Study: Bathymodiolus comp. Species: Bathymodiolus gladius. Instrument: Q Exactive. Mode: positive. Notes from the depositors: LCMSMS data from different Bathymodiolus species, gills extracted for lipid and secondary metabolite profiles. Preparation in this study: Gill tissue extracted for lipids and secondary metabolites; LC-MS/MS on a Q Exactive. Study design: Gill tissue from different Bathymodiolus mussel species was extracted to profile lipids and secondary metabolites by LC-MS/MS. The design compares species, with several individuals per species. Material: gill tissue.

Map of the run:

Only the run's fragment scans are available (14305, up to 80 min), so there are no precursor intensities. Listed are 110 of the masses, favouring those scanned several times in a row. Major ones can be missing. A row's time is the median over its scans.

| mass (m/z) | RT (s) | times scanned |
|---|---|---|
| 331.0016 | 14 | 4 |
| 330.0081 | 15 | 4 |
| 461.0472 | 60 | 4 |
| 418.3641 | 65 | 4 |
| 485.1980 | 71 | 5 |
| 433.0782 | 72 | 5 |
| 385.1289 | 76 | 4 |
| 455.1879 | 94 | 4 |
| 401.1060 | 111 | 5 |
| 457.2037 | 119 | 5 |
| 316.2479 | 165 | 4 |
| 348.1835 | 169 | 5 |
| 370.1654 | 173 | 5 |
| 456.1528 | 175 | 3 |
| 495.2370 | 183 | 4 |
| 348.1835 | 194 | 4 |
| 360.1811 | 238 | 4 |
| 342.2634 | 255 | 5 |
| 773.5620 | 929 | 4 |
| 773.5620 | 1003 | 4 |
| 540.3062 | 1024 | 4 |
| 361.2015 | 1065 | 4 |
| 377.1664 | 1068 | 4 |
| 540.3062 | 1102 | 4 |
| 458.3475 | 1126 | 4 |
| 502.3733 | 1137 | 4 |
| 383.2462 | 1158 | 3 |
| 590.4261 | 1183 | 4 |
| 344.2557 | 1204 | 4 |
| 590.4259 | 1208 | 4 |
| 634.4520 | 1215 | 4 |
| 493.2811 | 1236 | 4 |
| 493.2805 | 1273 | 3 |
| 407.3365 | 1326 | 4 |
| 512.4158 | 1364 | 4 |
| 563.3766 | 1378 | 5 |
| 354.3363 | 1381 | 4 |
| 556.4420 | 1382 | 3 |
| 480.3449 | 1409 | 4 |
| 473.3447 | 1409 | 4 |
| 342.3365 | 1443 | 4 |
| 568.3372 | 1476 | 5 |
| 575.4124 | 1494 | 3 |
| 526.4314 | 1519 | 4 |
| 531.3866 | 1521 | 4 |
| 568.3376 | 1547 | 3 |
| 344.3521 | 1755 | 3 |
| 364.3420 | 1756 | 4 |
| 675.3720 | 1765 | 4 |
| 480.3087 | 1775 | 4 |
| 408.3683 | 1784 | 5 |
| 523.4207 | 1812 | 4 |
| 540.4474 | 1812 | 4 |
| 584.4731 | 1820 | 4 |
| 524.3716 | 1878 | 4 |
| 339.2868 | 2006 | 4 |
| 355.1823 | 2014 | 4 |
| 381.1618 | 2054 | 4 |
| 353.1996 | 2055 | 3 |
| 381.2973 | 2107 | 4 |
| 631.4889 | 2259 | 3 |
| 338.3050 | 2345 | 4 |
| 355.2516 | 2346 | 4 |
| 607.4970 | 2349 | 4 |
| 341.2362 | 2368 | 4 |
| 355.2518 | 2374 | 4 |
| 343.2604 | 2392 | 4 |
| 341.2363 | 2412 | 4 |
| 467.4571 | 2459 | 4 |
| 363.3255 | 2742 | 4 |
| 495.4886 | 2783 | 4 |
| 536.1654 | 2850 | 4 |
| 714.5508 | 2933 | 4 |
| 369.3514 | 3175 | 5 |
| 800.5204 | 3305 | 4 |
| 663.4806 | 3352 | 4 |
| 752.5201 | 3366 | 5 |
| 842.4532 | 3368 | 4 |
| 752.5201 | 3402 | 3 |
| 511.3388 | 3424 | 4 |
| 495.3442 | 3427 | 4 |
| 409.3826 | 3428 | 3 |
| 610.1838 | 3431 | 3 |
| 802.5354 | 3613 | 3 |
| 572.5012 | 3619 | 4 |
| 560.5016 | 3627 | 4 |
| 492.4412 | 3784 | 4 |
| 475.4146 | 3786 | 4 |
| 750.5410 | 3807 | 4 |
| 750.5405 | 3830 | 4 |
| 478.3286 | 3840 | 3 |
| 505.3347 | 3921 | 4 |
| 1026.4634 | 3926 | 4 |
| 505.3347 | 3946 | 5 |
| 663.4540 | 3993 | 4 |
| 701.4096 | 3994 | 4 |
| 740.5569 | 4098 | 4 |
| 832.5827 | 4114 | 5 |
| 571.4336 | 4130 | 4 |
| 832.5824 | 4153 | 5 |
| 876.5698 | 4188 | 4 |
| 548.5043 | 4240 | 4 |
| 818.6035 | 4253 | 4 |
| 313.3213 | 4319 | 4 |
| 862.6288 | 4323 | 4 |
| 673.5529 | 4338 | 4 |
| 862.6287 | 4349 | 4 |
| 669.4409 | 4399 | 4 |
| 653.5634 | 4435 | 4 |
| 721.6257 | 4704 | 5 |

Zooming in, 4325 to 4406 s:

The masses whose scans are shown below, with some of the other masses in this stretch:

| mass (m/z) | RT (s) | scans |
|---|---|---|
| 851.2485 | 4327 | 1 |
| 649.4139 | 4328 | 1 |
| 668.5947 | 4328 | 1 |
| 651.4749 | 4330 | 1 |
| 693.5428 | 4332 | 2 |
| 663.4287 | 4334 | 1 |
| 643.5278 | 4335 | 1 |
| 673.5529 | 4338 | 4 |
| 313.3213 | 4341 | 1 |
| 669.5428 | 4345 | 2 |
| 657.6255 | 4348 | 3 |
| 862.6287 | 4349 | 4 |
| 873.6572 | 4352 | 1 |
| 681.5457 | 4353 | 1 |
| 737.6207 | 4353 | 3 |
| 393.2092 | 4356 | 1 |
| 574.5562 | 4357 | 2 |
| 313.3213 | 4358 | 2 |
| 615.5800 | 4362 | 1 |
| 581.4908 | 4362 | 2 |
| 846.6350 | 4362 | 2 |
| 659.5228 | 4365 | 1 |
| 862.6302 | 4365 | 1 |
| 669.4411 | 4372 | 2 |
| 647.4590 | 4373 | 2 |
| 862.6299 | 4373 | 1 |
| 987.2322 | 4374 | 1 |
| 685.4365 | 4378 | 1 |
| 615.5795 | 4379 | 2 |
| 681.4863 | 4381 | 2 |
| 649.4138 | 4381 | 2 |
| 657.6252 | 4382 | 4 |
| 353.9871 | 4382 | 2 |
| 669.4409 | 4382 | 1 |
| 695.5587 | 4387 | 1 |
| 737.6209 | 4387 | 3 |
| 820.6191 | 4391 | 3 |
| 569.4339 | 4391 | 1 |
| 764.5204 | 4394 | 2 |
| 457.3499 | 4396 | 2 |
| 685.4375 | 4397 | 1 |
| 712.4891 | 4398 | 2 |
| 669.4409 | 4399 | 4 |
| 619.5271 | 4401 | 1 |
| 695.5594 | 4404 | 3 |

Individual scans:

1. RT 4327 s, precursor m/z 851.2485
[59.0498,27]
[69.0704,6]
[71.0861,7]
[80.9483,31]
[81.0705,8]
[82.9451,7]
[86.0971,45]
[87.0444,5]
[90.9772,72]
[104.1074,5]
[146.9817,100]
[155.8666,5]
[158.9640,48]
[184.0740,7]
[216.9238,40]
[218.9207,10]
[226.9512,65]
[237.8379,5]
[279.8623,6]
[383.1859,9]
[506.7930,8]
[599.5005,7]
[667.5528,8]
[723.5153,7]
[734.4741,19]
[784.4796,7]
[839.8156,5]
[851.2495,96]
By mass alone: 87.0444 C4H7O2+, 86.0971 C5H12N+, 81.0705 C6H9+, 71.0861 C5H11+, 69.0704 C5H9+, 59.0498 C3H7O+.

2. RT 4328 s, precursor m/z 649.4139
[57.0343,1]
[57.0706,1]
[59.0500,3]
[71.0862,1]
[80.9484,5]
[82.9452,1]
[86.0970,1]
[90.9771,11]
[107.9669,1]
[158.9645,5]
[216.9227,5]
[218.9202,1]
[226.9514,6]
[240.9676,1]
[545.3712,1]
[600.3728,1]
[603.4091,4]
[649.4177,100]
By mass alone: 86.0970 C5H12N+, 71.0862 C5H11+.

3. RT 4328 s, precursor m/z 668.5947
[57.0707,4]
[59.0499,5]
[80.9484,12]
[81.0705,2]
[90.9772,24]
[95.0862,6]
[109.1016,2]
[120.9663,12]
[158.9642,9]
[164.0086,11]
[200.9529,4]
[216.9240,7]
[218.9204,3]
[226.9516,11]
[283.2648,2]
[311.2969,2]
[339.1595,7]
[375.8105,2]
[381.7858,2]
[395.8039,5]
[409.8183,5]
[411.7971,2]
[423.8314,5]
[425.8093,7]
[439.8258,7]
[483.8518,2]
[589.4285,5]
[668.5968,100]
Likely inorganic or metal-containing ion. This scan alone may not settle the call.

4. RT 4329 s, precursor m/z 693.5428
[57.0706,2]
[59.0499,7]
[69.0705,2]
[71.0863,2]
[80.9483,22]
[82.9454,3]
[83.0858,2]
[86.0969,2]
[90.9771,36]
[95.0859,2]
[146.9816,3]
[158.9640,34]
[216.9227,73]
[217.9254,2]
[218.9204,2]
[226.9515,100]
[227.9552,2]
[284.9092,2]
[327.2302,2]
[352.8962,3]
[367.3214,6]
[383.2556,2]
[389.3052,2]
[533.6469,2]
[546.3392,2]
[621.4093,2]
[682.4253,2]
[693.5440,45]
Likely inorganic or metal-containing ion.

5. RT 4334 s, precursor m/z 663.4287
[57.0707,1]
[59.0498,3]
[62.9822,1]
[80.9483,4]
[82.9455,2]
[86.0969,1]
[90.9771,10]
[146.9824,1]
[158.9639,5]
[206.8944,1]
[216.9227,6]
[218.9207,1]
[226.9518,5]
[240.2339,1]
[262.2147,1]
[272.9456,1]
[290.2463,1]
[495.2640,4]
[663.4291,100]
By mass alone: 86.0969 C5H12N+, 59.0498 C3H7O+.

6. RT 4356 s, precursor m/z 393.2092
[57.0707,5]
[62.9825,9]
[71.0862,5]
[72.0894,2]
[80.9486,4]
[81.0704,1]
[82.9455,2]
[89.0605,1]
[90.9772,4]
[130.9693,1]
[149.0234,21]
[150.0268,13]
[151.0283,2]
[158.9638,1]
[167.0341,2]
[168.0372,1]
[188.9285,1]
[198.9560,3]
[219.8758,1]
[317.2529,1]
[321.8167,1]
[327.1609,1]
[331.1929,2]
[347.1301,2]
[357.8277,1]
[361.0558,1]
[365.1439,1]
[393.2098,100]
By mass alone: 149.0234 C8H5O3+, 71.0862 C5H11+.

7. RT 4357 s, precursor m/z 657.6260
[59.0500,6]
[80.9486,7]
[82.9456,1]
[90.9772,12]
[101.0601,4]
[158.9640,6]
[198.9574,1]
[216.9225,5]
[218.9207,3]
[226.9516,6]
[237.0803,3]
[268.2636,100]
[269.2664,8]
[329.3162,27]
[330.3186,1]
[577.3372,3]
Tentative composition C38H81N4O4+.
Peaks: m/z 59.0500 C3H7O+; m/z 101.0601 C5H9O2+; m/z 268.2636 C17H34NO+

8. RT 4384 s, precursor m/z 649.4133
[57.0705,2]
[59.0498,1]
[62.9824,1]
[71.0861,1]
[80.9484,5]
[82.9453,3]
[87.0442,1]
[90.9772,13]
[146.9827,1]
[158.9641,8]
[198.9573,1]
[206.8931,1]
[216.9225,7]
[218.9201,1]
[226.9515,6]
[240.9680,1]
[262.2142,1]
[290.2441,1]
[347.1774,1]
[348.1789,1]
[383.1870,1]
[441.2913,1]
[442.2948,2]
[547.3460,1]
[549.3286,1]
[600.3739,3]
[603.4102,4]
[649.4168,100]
Neutral losses: CH2O2 to 603.4102. By mass alone: 87.0442 C4H7O2+, 71.0861 C5H11+, 59.0498 C3H7O+, 57.0705 C4H9+.

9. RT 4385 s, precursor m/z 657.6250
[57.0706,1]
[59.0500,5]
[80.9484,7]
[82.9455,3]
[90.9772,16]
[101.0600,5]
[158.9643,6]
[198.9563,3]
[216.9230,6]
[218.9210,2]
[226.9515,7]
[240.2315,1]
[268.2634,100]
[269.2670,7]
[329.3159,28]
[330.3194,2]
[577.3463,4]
Tentative composition C38H81N4O4+.
Peaks: m/z 59.0500 C3H7O+; m/z 101.0600 C5H9O2+

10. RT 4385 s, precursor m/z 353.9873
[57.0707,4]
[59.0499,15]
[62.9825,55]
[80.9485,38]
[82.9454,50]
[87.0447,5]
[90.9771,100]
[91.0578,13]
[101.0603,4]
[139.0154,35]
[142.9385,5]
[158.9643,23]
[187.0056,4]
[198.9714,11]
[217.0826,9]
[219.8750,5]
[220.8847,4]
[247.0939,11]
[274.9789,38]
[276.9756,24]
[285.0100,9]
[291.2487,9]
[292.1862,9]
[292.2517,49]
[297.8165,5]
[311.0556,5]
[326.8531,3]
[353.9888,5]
Likely inorganic or metal-containing ion.

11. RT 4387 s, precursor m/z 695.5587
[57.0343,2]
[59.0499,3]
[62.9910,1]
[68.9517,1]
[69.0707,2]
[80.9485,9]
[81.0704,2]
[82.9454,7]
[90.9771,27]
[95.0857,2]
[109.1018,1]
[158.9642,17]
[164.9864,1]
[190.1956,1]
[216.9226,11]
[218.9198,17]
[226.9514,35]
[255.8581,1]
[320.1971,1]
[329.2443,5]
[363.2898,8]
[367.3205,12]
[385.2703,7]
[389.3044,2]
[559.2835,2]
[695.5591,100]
Likely inorganic or metal-containing ion.

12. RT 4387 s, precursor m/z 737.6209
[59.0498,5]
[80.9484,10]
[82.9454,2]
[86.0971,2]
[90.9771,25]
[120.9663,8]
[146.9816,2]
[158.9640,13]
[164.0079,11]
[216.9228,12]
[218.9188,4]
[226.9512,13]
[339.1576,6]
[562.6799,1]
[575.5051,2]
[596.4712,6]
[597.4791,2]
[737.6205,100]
By mass alone: 86.0971 C5H12N+, 59.0498 C3H7O+.

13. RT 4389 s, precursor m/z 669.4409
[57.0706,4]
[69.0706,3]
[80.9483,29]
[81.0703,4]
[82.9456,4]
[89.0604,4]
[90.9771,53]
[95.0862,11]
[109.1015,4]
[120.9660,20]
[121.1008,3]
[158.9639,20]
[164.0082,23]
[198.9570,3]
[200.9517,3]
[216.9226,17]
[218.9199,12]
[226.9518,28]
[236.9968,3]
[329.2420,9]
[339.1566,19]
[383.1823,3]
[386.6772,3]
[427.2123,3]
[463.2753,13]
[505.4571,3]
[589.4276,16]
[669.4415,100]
Composition C42H63NaO3P+; not identified further. Another ion of the same compound would help confirm this. Some main peaks are unassigned, so the spectrum may be mixed.

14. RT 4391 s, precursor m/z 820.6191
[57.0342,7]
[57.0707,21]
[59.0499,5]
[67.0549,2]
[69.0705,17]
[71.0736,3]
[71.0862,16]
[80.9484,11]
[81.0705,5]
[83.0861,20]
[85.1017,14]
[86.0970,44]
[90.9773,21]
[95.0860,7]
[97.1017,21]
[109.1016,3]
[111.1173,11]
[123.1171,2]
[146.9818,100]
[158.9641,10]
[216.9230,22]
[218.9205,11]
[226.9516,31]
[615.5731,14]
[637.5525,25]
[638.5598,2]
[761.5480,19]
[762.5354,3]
A weak lead: PC O-38:3, C46H88NO7P, [M+Na]+.
Peaks: m/z 57.0342 C3H5O+; m/z 57.0707 C4H9+; m/z 59.0499 C3H7O+; m/z 69.0705 C5H9+; m/z 71.0862 C5H11+; m/z 81.0705 C6H9+; m/z 83.0861 C6H11+; m/z 85.1017 C6H13+; m/z 86.0970 C5H12N+; m/z 95.0860 C7H11+; m/z 97.1017 C7H13+; m/z 111.1173 C8H15+; m/z 146.9818 C2H5NaO4P+; m/z 615.5731 C41H75O3+; m/z 761.5480 C43H79NaO7P+ (C3H9N lost)

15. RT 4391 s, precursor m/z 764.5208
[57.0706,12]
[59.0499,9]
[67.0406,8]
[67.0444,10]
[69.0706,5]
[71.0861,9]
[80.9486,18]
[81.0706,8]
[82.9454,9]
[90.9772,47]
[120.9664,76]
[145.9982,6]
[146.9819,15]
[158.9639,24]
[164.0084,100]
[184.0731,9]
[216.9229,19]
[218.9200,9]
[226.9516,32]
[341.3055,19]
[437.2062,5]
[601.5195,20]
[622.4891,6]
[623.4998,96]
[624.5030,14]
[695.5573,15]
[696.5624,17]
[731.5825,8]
Tentative composition C41H76NNaO8P+. This scan alone may not settle the call.

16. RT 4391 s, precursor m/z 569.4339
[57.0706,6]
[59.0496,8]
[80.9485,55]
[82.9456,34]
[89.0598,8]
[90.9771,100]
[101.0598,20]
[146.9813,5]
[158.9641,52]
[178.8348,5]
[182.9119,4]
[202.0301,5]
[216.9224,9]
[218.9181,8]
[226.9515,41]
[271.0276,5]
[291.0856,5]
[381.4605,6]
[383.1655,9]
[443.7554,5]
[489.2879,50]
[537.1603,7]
By mass alone: 101.0598 C5H9O2+, 89.0598 C4H9O2+, 59.0496 C3H7O+.

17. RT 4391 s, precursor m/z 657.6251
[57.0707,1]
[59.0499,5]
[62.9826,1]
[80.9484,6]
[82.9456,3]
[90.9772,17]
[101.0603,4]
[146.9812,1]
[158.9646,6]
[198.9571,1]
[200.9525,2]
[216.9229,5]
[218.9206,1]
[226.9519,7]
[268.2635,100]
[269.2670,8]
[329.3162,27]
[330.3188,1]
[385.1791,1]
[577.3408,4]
Tentative composition C38H81N4O4+.
Peaks: m/z 59.0499 C3H7O+; m/z 268.2635 C17H34NO+

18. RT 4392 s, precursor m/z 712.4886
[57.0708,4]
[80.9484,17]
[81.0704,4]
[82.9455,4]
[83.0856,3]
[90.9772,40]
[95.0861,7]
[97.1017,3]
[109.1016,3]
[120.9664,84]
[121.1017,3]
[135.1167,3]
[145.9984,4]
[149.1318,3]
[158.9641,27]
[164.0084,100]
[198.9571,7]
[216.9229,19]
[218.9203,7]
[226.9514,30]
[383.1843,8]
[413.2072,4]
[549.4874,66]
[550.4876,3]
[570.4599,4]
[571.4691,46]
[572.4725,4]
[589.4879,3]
C37H72NNaO8P+; most likely C37H72NO8P as [M+Na]+. No structure assigned.

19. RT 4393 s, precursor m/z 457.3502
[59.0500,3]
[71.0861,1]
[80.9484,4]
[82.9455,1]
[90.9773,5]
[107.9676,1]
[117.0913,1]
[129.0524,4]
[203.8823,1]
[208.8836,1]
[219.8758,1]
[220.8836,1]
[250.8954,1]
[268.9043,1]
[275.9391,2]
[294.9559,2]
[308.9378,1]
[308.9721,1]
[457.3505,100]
By mass alone: 117.0913 C6H13O2+, 71.0861 C5H11+.

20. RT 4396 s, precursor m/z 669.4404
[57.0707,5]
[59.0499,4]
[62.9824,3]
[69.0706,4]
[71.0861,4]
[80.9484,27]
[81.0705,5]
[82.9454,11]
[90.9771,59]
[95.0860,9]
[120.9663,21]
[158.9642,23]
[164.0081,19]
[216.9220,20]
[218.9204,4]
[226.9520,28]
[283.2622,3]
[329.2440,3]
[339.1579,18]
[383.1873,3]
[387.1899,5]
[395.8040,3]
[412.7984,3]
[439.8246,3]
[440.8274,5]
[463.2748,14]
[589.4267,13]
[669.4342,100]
By mass alone: 95.0860 C7H11+, 81.0705 C6H9+, 71.0861 C5H11+, 69.0706 C5H9+.

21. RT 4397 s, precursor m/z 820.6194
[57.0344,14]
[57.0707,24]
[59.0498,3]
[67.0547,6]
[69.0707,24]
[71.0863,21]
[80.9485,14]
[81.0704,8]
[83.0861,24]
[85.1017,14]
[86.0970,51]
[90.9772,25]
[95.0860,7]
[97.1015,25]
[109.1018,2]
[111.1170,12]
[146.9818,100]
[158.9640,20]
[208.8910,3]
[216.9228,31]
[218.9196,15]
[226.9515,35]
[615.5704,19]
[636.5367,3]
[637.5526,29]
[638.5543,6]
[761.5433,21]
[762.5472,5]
A weak lead: PC O-38:3, C46H88NO7P, [M+Na]+.
Peaks: m/z 57.0344 C3H5O+; m/z 57.0707 C4H9+; m/z 67.0547 C5H7+; m/z 69.0707 C5H9+; m/z 71.0863 C5H11+; m/z 81.0704 C6H9+; m/z 83.0861 C6H11+; m/z 85.1017 C6H13+; m/z 86.0970 C5H12N+; m/z 95.0860 C7H11+; m/z 97.1015 C7H13+; m/z 111.1170 C8H15+; m/z 146.9818 C2H5NaO4P+; m/z 615.5704 C39H76NaO3+

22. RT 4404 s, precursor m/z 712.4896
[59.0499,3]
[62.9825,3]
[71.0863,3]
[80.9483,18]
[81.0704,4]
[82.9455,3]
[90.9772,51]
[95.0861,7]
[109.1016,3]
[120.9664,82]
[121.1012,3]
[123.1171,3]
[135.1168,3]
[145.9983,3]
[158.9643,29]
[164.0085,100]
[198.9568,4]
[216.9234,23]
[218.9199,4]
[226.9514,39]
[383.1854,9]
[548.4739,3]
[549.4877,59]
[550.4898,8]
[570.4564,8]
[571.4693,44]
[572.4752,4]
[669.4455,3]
C37H72NNaO8P+; most likely C37H72NO8P as [M+Na]+. No structure assigned. Some main peaks are unassigned, so the spectrum may be mixed.

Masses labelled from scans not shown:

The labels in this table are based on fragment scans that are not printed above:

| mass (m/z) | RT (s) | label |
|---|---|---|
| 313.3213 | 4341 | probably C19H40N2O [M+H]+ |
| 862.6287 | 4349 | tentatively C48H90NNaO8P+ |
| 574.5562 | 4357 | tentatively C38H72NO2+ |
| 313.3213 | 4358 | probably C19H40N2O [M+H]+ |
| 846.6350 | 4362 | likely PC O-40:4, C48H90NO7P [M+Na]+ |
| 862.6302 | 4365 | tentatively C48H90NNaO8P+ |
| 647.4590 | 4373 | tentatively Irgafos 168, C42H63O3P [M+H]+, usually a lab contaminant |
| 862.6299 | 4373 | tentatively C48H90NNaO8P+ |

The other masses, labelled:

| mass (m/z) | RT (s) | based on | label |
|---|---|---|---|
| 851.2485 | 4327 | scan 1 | not assigned |
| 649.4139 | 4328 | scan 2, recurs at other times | not assigned (perhaps background, or a peak's tail) |
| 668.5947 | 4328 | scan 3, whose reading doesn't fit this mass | not assigned |
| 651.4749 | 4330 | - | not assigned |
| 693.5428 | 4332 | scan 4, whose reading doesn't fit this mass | not assigned |
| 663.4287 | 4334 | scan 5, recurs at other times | not assigned (perhaps background, or a peak's tail) |
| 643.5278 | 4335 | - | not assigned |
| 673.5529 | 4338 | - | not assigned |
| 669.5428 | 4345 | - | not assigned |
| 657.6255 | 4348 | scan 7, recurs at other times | tentatively C38H81N4O4+ (perhaps background, or a peak's tail) |
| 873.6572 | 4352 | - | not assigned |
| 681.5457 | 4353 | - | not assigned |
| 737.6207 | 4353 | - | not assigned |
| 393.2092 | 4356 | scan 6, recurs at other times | not assigned (perhaps background, or a peak's tail) |
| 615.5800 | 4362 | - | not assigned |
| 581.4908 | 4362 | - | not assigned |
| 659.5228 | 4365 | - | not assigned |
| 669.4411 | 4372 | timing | probably [M+Na]+ of the molecule that gives 647.4590 (tentatively Irgafos 168), usually a lab contaminant |
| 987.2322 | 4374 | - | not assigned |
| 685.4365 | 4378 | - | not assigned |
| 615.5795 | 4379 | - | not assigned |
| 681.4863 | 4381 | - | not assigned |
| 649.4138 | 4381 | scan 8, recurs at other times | not assigned (perhaps background, or a peak's tail) |
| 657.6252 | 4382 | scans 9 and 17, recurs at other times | tentatively C38H81N4O4+ (perhaps background, or a peak's tail) |
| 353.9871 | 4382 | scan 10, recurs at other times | probably an inorganic or metal-containing ion (perhaps background, or a peak's tail) |
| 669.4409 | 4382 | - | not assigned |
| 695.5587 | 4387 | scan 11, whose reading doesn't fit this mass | not assigned |
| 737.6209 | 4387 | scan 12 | not assigned |
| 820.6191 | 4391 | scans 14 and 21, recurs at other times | tentatively PC O-38:3, C46H88NO7P [M+Na]+ (perhaps background, or a peak's tail) |
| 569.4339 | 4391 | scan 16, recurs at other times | not assigned (perhaps background, or a peak's tail) |
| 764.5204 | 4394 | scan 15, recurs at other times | tentatively C41H76NNaO8P+ (perhaps background, or a peak's tail) |
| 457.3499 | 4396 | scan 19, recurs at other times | not assigned (perhaps background, or a peak's tail) |
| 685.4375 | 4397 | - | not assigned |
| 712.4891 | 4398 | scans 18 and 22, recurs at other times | probably C37H72NO8P [M+Na]+ (perhaps background, or a peak's tail) |
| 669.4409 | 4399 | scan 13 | probably C42H63NaO3P+ (the spectrum may be mixed) |
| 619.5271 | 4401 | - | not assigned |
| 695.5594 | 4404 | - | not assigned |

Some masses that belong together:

- At 4373 s, 2 masses probably come from one molecule, tentatively Irgafos 168 (C42H63O3P), usually a lab contaminant: 647.4590 [M+H]+ and 669.4411 [M+Na]+.